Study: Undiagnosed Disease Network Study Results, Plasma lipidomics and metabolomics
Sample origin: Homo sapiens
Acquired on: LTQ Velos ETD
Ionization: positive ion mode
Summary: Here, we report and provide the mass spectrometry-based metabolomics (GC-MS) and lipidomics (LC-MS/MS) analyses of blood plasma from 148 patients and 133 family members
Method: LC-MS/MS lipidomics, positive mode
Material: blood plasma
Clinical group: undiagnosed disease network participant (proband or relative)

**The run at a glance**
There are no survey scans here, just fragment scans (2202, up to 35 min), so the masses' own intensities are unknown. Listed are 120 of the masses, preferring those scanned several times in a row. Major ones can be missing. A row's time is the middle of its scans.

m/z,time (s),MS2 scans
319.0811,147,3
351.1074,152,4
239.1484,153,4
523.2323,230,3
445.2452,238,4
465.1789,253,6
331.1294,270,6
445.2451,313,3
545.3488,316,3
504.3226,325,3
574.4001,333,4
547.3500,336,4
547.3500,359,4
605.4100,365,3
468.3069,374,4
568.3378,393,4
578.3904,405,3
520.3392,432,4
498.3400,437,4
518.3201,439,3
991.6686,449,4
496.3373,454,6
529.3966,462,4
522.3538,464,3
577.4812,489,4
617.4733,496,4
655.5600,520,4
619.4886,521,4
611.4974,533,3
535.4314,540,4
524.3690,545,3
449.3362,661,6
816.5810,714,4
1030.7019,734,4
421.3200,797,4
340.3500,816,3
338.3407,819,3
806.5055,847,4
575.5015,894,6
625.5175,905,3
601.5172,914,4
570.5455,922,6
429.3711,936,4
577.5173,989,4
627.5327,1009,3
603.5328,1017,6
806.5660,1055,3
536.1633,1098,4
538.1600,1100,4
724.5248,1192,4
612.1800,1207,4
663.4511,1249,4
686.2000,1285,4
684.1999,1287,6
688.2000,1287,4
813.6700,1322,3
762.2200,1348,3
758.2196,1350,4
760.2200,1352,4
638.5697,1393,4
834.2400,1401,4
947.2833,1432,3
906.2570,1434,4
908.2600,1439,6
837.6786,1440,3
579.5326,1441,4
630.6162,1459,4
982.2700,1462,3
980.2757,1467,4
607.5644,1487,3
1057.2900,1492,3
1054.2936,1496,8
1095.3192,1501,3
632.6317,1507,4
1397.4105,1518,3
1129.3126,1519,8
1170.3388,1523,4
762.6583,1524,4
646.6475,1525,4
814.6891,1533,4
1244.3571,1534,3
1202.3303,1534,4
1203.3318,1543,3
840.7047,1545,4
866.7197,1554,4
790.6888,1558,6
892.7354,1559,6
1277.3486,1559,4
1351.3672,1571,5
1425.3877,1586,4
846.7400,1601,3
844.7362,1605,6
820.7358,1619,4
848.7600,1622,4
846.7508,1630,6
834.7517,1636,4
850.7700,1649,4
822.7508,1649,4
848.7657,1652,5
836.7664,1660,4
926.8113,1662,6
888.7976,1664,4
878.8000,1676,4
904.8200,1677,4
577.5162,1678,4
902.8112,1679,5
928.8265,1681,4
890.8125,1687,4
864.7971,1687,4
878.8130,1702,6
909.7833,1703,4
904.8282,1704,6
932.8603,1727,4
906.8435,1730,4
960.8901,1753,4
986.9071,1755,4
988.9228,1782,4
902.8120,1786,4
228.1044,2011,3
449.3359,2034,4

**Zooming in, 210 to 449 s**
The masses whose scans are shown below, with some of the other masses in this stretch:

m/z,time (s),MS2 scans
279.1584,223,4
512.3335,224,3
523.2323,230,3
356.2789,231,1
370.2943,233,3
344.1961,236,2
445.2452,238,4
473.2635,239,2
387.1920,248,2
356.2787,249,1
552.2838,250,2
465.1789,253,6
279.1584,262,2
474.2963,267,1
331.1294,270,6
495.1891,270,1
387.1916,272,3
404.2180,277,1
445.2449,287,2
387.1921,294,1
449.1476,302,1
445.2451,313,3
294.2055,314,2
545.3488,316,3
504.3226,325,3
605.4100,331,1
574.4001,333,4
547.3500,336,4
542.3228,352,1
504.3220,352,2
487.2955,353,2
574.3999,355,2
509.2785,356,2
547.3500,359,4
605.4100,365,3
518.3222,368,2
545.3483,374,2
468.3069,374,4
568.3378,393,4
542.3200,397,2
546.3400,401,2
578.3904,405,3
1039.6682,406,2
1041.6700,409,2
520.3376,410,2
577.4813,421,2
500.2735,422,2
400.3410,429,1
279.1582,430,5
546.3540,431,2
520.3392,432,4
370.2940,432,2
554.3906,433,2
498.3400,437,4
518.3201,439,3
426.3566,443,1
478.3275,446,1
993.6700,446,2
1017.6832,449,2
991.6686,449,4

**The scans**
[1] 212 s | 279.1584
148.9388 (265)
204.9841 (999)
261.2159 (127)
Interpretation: Ion formula C16H23O4+; adduct and structure open. This scan alone may not settle the call. Much of the strong signal is not assigned to this ion.

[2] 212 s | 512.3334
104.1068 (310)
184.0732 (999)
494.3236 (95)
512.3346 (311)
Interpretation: A weak lead: LPC 16:0;O, C24H50NO8P, [M+H]+. Estimated probability 0.99.
Assigned peaks: 104.1068 = C5H14NO+ | 184.0732 = C5H15NO4P+ | 494.3236 = C24H49NO7P+ loss of H2O | 512.3346 = precursor

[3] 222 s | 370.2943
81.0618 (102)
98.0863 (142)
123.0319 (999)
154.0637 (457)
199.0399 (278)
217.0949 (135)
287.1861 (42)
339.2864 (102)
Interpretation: Tentative composition C21H40NO4+. This scan alone may not settle the call.

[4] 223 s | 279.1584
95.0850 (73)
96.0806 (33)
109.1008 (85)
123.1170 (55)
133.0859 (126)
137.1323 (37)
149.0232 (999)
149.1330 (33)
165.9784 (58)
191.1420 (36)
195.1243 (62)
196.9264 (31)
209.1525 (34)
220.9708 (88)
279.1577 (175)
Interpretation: C16H23O4+; most likely C16H22O4 as [M+H]+. No structure assigned. Estimated probability 0.85. Likely class: Benzene and substituted derivatives.
Candidates for C16H22O4 [M+H]+, with the chance of each: Dibutyl phthalate, CCCCOC(=O)c1ccccc1C(=O)OCCCC (0.10) | Diisobutyl phthalate, CC(C)COC(=O)c1ccccc1C(=O)OCC(C)C (0.03) | something else (0.87)
Assigned peaks: 95.0850 = C7H11+ | 109.1008 = C8H13+ | 123.1170 = C9H15+ | 149.0232 = C8H5O3+ | 279.1577 = precursor

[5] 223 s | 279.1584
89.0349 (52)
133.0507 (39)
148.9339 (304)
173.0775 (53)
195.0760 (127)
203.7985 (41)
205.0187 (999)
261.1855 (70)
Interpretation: Tentative composition C16H23O4+. This scan alone may not settle the call. Much of the strong signal is not assigned to this ion.

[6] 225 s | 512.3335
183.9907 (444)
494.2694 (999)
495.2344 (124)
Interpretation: Ion formula C24H51NO8P+; adduct and structure open. This scan alone may not settle the call. Much of the strong signal is not assigned to this ion.

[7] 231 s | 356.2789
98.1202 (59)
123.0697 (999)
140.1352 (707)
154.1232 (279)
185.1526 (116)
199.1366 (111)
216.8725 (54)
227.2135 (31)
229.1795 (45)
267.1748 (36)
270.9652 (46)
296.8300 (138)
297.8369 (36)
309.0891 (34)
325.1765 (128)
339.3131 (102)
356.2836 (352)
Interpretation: Tentative composition C20H38NO4+. This scan alone may not settle the call. Much of the strong signal is not assigned to this ion.

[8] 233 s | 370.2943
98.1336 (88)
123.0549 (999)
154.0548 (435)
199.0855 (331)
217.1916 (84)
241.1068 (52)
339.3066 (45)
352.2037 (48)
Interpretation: Tentative composition C21H40NO4+. This scan alone may not settle the call. Much of the strong signal is not assigned to this ion.

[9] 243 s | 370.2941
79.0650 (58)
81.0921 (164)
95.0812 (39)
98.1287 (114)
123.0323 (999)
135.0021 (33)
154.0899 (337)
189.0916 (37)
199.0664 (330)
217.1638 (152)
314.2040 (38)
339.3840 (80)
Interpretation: Tentative composition C21H40NO4+. This scan alone may not settle the call.

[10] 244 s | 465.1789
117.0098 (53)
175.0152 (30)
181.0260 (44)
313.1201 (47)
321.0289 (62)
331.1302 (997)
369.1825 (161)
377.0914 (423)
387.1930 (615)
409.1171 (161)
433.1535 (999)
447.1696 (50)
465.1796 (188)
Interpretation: Neutral losses: CH4O to 433.1535, C4H8 to 409.1171. Ranked ion formulas (unconfirmed): C20H35O8P2+ 0.49.

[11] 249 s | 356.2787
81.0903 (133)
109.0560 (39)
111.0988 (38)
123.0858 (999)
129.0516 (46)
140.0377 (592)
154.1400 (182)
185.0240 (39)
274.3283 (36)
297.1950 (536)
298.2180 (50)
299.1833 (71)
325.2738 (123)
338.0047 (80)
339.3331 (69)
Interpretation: Tentative composition C20H38NO4+. This scan alone may not settle the call. Much of the strong signal is not assigned to this ion.

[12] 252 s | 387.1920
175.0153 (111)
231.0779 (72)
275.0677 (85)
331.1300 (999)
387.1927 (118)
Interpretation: Neutral losses: C4H8 to 331.1300. Ranked ion formulas (unconfirmed): C19H32O6P+ 0.36. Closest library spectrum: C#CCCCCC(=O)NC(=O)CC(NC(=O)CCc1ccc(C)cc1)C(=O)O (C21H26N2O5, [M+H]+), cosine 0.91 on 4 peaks; too weak to name it.

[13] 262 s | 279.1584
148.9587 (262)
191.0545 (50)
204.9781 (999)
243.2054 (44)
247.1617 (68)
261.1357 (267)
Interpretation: Tentative composition C16H23O4+. This scan alone may not settle the call. Much of the strong signal is not assigned to this ion.

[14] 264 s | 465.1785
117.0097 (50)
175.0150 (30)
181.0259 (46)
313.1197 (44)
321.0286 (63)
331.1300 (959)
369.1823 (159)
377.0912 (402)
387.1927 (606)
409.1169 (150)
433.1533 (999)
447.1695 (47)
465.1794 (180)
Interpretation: Neutral losses: CH4O to 433.1533, C4H8 to 409.1169. Ranked ion formulas (unconfirmed): C20H35O8P2+ 0.58. If right, neutral C20H34O8P2, [M+H]+. Assuming C20H35O8P2+: peaks explained: 447.1695 C20H33O7P2+, 433.1533 C19H31O7P2+, 409.1169 C16H27O8P2+, 377.0912 C15H23O7P2+, 369.1823 C19H30O5P+, 321.0286 C11H15O7P2+, 313.1197 C15H22O5P+, 181.0259 C5H10O5P+.

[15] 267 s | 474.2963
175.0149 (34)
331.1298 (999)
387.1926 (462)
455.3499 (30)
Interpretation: Ranked ion formulas (unconfirmed): C24H45NO6P+ 0.68. If right, neutral C24H44NO6P, [M+H]+. Assuming C24H45NO6P+: assigned ions: 387.1926 C19H32O6P+, 331.1298 C15H24O6P+.

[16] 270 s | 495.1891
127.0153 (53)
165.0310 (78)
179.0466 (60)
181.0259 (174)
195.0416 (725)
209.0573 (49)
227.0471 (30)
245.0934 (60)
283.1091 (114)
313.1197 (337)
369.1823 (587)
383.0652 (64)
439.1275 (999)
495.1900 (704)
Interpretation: Neutral losses: C4H8 to 439.1275. Ranked ion formulas (unconfirmed): C21H37O9P2+ 0.56. If right, neutral C21H36O9P2, [M+H]+. Assuming C21H37O9P2+: fragments: 439.1275 C17H29O9P2+, 383.0652 C13H21O9P2+, 369.1823 C19H30O5P+, 313.1197 C15H22O5P+, 283.1091 C14H20O4P+, 245.0934 C11H18O4P+, 209.0573 C7H14O5P+, 195.0416 C6H12O5P+, 181.0259 C5H10O5P+, 179.0466 C6H12O4P+, 165.0310 C5H10O4P+, 127.0153 C2H8O4P+.

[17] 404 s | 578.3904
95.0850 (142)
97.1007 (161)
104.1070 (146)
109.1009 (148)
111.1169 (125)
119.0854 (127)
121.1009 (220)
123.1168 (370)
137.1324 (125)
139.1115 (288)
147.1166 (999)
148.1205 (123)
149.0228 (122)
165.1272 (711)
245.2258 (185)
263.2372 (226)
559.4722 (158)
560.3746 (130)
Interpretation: By mass alone: 165.1272 C11H17O+, 147.1166 C11H15+, 137.1324 C10H17+, 123.1168 C9H15+, 121.1009 C9H13+, 119.0854 C9H11+, 111.1169 C8H15+, 109.1009 C8H13+, 104.1070 C5H14NO+, 97.1007 C7H13+, 95.0850 C7H11+.

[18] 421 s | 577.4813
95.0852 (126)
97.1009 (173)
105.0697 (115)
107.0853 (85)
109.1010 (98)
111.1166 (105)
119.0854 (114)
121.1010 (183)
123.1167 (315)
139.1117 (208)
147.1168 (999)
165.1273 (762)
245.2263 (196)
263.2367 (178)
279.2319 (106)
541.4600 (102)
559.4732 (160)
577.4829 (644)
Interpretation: Level 4: C36H64O5 | [M+H]+.
Assigned peaks: 95.0852 = C7H11+ | 97.1009 = C7H13+ | 105.0697 = C8H9+ | 107.0853 = C8H11+ | 109.1010 = C8H13+ | 111.1166 = C8H15+ | 119.0854 = C9H11+ | 121.1010 = C9H13+ | 123.1167 = C9H15+ | 139.1117 = C9H15O+ | 147.1168 = C11H15+ | 165.1273 = C11H17O+ | 245.2263 = C18H29+ | 263.2367 = C18H31O+ | 279.2319 = C18H31O2+ | 541.4600 = C36H61O3+ loss of 2 H2O | 559.4732 = C36H63O4+ loss of H2O | 577.4829 = precursor

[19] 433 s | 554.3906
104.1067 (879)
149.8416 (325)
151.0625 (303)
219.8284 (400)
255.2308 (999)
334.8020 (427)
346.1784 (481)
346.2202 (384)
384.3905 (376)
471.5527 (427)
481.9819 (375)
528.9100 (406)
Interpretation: Tentative composition C26H57N3O7P+. This scan alone may not settle the call.

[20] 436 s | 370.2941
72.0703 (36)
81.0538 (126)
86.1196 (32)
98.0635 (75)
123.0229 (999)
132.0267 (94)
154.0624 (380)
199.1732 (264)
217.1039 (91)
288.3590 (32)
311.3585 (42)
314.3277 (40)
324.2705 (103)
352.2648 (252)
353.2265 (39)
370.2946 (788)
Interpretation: Tentative composition C21H40NO4+. This scan alone may not settle the call.

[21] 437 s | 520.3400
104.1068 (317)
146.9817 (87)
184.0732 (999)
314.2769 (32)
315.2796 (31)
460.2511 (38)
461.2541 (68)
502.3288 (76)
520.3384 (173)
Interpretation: A weak lead: LPC 18:2, C26H50NO7P, [M+H]+. Estimated probability 0.53.
Assigned peaks: 104.1068 = C5H14NO+ | 184.0732 = C5H15NO4P+ | 502.3288 = C26H49NO6P+ loss of H2O | 520.3384 = precursor

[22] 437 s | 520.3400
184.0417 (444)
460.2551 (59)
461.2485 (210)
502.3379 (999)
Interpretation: Tentative composition C26H51NO7P+. This scan alone may not settle the call. Much of the strong signal is not assigned to this ion.

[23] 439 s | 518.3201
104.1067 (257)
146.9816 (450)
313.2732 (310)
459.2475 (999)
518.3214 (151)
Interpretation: Probably LPC 16:0, C24H50NO7P, as [M+Na]+. Estimated probability 0.79.
Assigned peaks: 104.1067 = C5H14NO+ | 146.9816 = C2H5NaO4P+ | 313.2732 = C19H37O3+ | 459.2475 = C21H41NaO7P+ loss of C3H9N | 518.3214 = precursor

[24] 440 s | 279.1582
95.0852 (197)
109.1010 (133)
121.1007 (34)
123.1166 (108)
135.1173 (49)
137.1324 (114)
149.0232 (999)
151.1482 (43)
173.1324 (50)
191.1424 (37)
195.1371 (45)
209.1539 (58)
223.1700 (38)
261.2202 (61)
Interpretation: C16H23O4+; most likely C16H22O4 as [M+H]+. No structure assigned. Estimated probability 0.92. Likely class: Benzene and substituted derivatives.
Assigned peaks: 95.0852 = C7H11+ | 109.1010 = C8H13+ | 123.1166 = C9H15+ | 135.1173 = C10H15+ | 137.1324 = C10H17+ | 149.0232 = C8H5O3+ | 151.1482 = C11H19+ | 173.1324 = C13H17+ | 195.1371 = C12H19O2+ loss of C4H4O2 | 209.1539 = C13H21O2+ loss of C3H2O2

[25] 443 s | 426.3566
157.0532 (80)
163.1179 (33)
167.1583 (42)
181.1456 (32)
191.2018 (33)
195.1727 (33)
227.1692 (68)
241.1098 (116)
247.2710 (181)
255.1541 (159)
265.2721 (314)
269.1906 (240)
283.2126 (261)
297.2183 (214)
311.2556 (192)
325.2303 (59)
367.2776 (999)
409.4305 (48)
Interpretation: Ion formula C25H48NO4+; adduct and structure open. This scan alone may not settle the call.

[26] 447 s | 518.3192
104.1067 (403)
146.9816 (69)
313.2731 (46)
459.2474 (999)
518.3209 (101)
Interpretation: Probably LPC 16:0, C24H50NO7P, as [M+Na]+. Estimated probability 0.73.
Assigned peaks: 104.1067 = C5H14NO+ | 146.9816 = C2H5NaO4P+ | 313.2731 = C19H37O3+ | 459.2474 = C21H41NaO7P+ loss of C3H9N | 518.3209 = precursor

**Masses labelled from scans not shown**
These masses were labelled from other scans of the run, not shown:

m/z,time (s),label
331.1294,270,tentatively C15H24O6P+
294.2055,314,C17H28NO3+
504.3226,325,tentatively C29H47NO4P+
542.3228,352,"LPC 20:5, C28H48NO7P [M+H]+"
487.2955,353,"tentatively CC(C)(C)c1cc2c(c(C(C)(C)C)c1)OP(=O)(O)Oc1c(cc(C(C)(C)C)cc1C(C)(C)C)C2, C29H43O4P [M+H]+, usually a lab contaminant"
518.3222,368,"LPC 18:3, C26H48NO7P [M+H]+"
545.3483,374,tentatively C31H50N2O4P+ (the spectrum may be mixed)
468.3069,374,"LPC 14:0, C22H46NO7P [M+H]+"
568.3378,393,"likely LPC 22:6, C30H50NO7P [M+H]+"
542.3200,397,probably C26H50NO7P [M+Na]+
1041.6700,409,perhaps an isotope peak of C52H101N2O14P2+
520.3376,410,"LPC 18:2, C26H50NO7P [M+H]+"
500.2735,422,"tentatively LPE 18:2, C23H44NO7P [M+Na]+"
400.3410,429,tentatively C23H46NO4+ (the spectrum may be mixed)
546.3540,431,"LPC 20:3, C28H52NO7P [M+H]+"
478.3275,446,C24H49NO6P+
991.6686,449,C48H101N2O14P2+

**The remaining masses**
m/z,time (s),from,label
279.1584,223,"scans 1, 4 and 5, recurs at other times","probably C16H22O4 [M+H]+ (perhaps background, or a peak's tail)"
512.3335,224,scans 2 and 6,"tentatively LPC 16:0;O, C24H50NO8P [M+H]+"
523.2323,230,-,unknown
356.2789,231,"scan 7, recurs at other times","tentatively C20H38NO4+ (the spectrum may be mixed) (perhaps background, or a peak's tail)"
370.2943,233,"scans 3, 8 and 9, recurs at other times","tentatively C21H40NO4+ (perhaps background, or a peak's tail)"
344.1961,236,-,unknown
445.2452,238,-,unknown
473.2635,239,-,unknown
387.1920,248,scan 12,unknown
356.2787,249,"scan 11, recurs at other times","tentatively C20H38NO4+ (the spectrum may be mixed) (perhaps background, or a peak's tail)"
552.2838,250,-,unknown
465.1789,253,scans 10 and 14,unknown
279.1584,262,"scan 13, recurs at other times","tentatively C16H23O4+ (the spectrum may be mixed) (perhaps background, or a peak's tail)"
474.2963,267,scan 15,unknown
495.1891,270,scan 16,unknown
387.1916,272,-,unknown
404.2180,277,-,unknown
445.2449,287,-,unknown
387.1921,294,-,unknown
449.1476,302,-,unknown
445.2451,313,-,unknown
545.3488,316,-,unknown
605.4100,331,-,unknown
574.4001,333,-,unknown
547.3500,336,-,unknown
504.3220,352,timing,"probably [M+NH4]+ of the molecule that gives 487.2955 (C29H43O4P), usually a lab contaminant"
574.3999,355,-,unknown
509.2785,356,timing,"probably [M+Na]+ of the molecule that gives 487.2955 (C29H43O4P), usually a lab contaminant"
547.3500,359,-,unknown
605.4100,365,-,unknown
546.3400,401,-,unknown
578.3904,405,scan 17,unknown
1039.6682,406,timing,probably [2M+H]+ of the molecule that gives 520.3376 (LPC 18:2)
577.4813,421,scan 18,probably C36H64O5 [M+H]+
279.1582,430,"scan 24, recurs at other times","probably C16H22O4 [M+H]+ (perhaps background, or a peak's tail)"
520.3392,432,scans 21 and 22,"tentatively LPC 18:2, C26H50NO7P [M+H]+"
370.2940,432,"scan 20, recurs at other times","tentatively C21H40NO4+ (perhaps background, or a peak's tail)"
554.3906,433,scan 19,tentatively C26H57N3O7P+
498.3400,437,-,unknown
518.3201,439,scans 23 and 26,"likely LPC 16:0, C24H50NO7P [M+Na]+"
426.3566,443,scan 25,probably C25H48NO4+
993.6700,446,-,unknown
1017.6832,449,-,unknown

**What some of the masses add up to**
- At 353 s, 3 masses probably come from one molecule, tentatively CC(C)(C)c1cc2c(c(C(C)(C)C)c1)OP(=O)(O)Oc1c(cc(C(C)(C)C)cc1C(C)(C)C)C2 (C29H43O4P), usually a lab contaminant: 487.2955 [M+H]+, 509.2785 [M+Na]+ and 504.3220 [M+NH4]+.
- At 410 s, 2 masses probably come from one molecule, LPC 18:2 (C26H50NO7P): 520.3376 [M+H]+ and 1039.6682 [2M+H]+.